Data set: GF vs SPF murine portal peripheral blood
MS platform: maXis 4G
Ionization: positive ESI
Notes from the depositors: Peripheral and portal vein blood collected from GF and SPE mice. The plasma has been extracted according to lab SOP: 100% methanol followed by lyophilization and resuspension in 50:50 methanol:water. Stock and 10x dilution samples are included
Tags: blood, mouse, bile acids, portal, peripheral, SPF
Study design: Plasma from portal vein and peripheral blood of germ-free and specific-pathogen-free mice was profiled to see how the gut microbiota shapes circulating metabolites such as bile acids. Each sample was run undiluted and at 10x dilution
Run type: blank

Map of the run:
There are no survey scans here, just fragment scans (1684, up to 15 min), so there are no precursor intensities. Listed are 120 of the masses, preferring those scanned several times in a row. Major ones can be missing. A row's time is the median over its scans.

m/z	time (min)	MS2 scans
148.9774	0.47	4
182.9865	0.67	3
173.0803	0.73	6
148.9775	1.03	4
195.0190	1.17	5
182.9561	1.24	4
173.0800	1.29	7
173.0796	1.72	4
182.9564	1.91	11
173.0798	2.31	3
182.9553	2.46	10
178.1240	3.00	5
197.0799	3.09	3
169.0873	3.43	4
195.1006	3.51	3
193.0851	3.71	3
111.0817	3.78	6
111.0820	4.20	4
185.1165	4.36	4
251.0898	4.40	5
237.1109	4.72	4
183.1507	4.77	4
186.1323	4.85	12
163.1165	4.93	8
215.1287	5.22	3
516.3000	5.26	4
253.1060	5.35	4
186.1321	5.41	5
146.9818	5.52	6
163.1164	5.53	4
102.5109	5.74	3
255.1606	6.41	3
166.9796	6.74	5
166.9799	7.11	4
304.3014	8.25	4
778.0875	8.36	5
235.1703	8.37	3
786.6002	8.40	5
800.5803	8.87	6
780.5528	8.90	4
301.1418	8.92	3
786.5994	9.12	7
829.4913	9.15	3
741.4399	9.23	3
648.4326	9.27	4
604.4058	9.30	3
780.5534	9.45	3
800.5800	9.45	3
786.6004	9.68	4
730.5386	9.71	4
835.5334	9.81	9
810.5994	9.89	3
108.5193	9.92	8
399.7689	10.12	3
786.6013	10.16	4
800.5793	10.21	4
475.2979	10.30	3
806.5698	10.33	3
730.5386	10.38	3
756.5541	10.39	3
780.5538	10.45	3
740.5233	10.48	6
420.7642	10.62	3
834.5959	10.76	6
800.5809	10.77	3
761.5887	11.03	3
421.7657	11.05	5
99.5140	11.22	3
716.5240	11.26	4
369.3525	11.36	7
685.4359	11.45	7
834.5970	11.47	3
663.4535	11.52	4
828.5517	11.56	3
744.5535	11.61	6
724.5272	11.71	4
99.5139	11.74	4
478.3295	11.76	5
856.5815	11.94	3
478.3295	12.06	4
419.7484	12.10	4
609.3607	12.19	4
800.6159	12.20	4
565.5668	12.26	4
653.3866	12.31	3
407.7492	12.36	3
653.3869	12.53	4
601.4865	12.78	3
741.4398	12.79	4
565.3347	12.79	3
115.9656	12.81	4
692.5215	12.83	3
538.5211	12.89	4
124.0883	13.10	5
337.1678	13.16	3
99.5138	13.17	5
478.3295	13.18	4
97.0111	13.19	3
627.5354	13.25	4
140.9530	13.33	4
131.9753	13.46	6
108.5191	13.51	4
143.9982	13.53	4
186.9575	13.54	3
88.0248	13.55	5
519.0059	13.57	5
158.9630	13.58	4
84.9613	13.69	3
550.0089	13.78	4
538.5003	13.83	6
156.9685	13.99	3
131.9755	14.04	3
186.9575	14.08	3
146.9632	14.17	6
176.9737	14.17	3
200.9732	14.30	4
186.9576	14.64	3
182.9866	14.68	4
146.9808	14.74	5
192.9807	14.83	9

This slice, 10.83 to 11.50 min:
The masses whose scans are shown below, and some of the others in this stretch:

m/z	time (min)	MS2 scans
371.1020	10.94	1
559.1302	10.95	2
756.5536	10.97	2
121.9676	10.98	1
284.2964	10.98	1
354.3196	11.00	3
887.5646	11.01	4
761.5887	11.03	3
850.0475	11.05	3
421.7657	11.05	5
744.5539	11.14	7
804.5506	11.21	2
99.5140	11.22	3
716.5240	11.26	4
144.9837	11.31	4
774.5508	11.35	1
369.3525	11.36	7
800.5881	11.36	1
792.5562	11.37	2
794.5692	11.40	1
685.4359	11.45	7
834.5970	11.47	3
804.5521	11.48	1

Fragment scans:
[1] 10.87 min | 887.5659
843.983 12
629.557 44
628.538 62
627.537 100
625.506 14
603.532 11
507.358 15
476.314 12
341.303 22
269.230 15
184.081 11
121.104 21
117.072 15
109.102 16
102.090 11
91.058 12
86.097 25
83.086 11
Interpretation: No formula scored well. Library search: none.

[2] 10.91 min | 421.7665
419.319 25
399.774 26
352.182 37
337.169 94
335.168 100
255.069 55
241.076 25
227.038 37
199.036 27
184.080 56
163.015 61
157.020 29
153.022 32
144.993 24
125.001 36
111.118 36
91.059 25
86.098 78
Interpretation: No formula scored well. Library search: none.

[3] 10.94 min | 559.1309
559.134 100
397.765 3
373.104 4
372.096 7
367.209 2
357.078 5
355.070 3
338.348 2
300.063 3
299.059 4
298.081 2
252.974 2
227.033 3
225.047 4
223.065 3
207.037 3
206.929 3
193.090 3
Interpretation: No formula scored well. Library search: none.

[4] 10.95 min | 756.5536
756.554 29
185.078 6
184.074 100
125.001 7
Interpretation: Likely formula C42H78NO8P ([M+H]+, ion C42H79NO8P+). Class: Glycerophospholipids.
Peak formulas, by exact mass: m/z 125.001 C2H6O4P+ | m/z 184.074 C5H15NO4P+ | m/z 756.554 C42H79NO8P+ (precursor)

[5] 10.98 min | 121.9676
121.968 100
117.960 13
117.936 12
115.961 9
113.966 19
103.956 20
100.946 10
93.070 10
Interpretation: Likely inorganic or metal-containing ion.

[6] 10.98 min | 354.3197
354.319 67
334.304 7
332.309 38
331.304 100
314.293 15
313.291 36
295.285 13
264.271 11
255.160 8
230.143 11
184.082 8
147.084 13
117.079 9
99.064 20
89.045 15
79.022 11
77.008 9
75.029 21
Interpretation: No formula scored well. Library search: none.

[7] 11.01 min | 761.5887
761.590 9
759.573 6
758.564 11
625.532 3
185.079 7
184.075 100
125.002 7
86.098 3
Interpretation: Probably PC 34:1, C42H82NO8P, as [M+H]+. The selected precursor is its M+1 isotope peak.

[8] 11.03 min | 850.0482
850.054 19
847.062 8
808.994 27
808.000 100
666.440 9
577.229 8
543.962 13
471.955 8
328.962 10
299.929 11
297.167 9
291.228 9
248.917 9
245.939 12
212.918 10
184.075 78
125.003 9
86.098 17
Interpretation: No formula scored well. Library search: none.

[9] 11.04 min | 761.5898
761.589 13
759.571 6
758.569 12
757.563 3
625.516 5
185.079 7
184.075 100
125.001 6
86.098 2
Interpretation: Probably PC 34:1, C42H82NO8P, as [M+H]+. The selected precursor is its M+1 isotope peak.

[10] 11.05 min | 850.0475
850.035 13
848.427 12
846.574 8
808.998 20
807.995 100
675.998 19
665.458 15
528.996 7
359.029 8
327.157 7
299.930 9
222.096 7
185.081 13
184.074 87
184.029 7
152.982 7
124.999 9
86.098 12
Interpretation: No formula scored well. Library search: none.

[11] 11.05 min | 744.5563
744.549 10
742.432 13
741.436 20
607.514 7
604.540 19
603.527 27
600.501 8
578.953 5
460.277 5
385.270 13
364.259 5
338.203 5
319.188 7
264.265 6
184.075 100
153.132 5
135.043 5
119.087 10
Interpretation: Tentative composition C41H79NO8P+. Class: Glycerophospholipids.
Peak formulas, by exact mass: m/z 119.087 C9H11+ | m/z 184.075 C5H15NO4P+

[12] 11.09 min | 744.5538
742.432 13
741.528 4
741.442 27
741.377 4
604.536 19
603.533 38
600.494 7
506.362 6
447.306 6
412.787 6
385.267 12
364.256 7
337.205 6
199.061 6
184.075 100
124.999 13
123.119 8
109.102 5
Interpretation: The ion is C41H79NO8P+. Class: Glycerophospholipids.
Peak formulas, by exact mass: m/z 109.102 C8H13+ | m/z 184.075 C5H15NO4P+ | m/z 199.061 C9H11O5+ | m/z 337.205 C19H29O5+ | m/z 506.362 C26H53NO6P+

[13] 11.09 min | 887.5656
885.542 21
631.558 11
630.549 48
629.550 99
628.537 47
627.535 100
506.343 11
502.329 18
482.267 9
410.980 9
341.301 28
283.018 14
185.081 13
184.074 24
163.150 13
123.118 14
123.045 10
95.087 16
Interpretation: Probably PI 38:4, C47H83O13P, as [M+H]+.
Peak formulas, by exact mass: m/z 95.087 C7H11+ | m/z 123.045 C7H7O2+ | m/z 123.118 C9H15+ | m/z 163.150 C12H19+ | m/z 283.018 C15H8O4P+ | m/z 631.558 C37H75O7+

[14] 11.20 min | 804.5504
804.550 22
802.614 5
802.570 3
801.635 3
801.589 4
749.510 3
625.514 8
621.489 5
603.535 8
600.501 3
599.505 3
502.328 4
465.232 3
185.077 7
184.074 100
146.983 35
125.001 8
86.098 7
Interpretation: Lipid PC 38:7 (C46H78NO8P, [M+H]+); chains and positions are not fixed. A better scan would help confirm this.
Peak formulas, by exact mass: m/z 86.098 C5H12N+ | m/z 125.001 C2H6O4P+ | m/z 184.074 C5H15NO4P+ | m/z 621.489 C34H70O7P+

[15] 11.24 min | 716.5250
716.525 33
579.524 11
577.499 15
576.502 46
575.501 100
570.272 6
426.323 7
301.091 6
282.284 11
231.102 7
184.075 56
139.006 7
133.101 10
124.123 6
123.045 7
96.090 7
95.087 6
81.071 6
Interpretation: The ion is C39H75NO8P+. Class: Glycerophospholipids.
Peak formulas, by exact mass: m/z 81.071 C6H9+ | m/z 95.087 C7H11+ | m/z 123.045 C7H7O2+ | m/z 133.101 C10H13+ | m/z 184.075 C5H15NO4P+ | m/z 231.102 C7H20O6P+ | m/z 426.323 C24H44NO5+ | m/z 577.499 C33H70O5P+ | m/z 716.525 C39H75NO8P+ (precursor)

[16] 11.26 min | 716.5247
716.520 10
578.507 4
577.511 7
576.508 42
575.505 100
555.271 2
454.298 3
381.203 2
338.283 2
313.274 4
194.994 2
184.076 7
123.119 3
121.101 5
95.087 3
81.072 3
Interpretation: The ion is C39H75NO8P+.
Peak formulas, by exact mass: m/z 184.076 C5H15NO4P+ | m/z 575.505 C37H67O4+

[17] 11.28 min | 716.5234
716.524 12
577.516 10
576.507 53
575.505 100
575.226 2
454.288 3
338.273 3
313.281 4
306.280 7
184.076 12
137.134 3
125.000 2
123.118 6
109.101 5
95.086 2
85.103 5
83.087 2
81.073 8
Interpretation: The ion is C39H75NO8P+.
Peak formulas, by exact mass: m/z 85.103 C6H13+ | m/z 109.101 C8H13+ | m/z 123.118 C9H15+ | m/z 306.280 C20H36NO+ | m/z 575.505 C37H67O4+ | m/z 716.524 C39H75NO8P+ (precursor)

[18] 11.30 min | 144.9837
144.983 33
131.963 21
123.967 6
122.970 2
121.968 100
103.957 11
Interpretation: Likely chromium adduct ion: CrC2H7NO3+. A better scan would help confirm this.

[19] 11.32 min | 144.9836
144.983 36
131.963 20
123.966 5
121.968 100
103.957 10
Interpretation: Likely chromium adduct ion: CrC2H7NO3+. A better scan would help confirm this.

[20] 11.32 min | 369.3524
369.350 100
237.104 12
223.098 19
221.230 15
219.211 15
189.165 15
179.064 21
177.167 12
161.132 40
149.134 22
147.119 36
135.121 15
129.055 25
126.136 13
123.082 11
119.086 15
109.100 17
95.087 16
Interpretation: No formula scored well. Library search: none.

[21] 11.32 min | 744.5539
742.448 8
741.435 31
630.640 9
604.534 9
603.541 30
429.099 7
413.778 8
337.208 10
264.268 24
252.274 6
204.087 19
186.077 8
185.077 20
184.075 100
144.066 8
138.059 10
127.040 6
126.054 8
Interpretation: Tentative composition C41H79NO8P+.
Peak formulas, by exact mass: m/z 127.040 C6H7O3+ | m/z 144.066 C6H10NO3+ | m/z 184.075 C5H15NO4P+ | m/z 204.087 C8H14NO5+ | m/z 337.208 C22H27NO2+• | m/z 603.541 C39H71O4+ | m/z 604.534 C38H70NO4+

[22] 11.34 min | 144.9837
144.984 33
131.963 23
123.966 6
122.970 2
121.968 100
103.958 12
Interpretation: Likely chromium adduct ion: CrC2H7NO3+. A better scan would help confirm this.

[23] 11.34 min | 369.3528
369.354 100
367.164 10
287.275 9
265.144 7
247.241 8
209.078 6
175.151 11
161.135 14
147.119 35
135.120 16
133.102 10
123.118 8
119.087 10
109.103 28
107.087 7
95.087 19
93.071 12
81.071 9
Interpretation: Tentative composition C27H45+.

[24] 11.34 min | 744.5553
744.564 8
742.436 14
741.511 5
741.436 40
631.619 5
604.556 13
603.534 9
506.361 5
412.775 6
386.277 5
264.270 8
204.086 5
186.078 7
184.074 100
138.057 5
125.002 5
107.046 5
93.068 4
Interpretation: The ion is C41H79NO8P+. Class: Glycerophospholipids.
Peak formulas, by exact mass: m/z 125.002 C2H6O4P+ | m/z 138.057 C7H8NO2+ | m/z 184.074 C5H15NO4P+ | m/z 264.270 C18H34N+ | m/z 744.564 C41H79NO8P+ (precursor)

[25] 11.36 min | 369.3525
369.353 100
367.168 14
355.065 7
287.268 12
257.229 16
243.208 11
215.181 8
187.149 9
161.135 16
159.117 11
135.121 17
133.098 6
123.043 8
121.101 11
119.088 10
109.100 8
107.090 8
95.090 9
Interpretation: The ion is C27H45+.

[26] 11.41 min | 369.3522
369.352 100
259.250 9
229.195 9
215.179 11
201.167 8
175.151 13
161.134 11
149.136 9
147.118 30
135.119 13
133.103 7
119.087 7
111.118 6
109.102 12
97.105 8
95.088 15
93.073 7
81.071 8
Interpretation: No formula scored well. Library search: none.

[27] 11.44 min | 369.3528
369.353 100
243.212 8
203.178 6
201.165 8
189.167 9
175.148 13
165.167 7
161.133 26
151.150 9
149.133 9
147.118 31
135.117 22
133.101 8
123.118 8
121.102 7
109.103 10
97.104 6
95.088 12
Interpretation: The ion is C27H45+. Class: Steroids and steroid derivatives.
Peak formulas, by exact mass: m/z 109.103 C8H13+ | m/z 121.102 C9H13+ | m/z 123.118 C9H15+ | m/z 133.101 C10H13+ | m/z 135.117 C10H15+ | m/z 147.118 C11H15+ | m/z 149.133 C11H17+ | m/z 151.150 C11H19+ | m/z 161.133 C12H17+ | m/z 201.165 C15H21+ | m/z 243.212 C18H27+ | m/z 369.353 C27H45+ (precursor)

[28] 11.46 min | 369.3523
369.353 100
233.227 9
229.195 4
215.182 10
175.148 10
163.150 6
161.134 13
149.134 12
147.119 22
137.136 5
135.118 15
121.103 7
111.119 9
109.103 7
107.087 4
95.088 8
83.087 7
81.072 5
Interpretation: The ion is C27H45+. Class: Steroids and steroid derivatives.
Peak formulas, by exact mass: m/z 107.087 C8H11+ | m/z 121.103 C9H13+ | m/z 135.118 C10H15+ | m/z 147.119 C11H15+ | m/z 149.134 C11H17+ | m/z 161.134 C12H17+ | m/z 163.150 C12H19+ | m/z 215.182 C16H23+ | m/z 233.227 C17H29+ | m/z 369.353 C27H45+ (precursor)

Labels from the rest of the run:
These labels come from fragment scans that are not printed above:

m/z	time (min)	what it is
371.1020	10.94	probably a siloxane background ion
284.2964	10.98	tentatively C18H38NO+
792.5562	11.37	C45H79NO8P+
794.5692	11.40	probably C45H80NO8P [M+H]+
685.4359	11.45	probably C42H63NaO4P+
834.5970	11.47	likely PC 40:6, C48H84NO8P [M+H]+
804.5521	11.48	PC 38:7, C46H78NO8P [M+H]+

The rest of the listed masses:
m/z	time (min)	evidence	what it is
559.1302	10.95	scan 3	unassigned
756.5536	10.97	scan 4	probably C42H78NO8P [M+H]+
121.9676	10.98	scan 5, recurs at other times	probably an inorganic or metal-containing ion (perhaps background, or a peak's tail)
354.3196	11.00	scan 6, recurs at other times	unassigned (perhaps background, or a peak's tail)
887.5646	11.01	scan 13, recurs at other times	likely PI 38:4, C47H83O13P [M+H]+ (perhaps background, or a peak's tail)
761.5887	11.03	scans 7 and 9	perhaps an isotope peak of C42H83NO8P+
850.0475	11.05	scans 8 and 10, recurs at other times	unassigned (perhaps background, or a peak's tail)
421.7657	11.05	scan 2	unassigned
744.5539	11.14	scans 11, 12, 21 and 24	tentatively C41H79NO8P+
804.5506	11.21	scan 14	likely PC 38:7, C46H78NO8P [M+H]+
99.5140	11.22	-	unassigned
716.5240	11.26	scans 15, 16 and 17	C39H75NO8P+
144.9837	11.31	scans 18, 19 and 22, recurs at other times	probably a chromium adduct ion (perhaps background, or a peak's tail)
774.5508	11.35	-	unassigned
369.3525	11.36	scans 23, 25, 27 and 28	tentatively C27H45+
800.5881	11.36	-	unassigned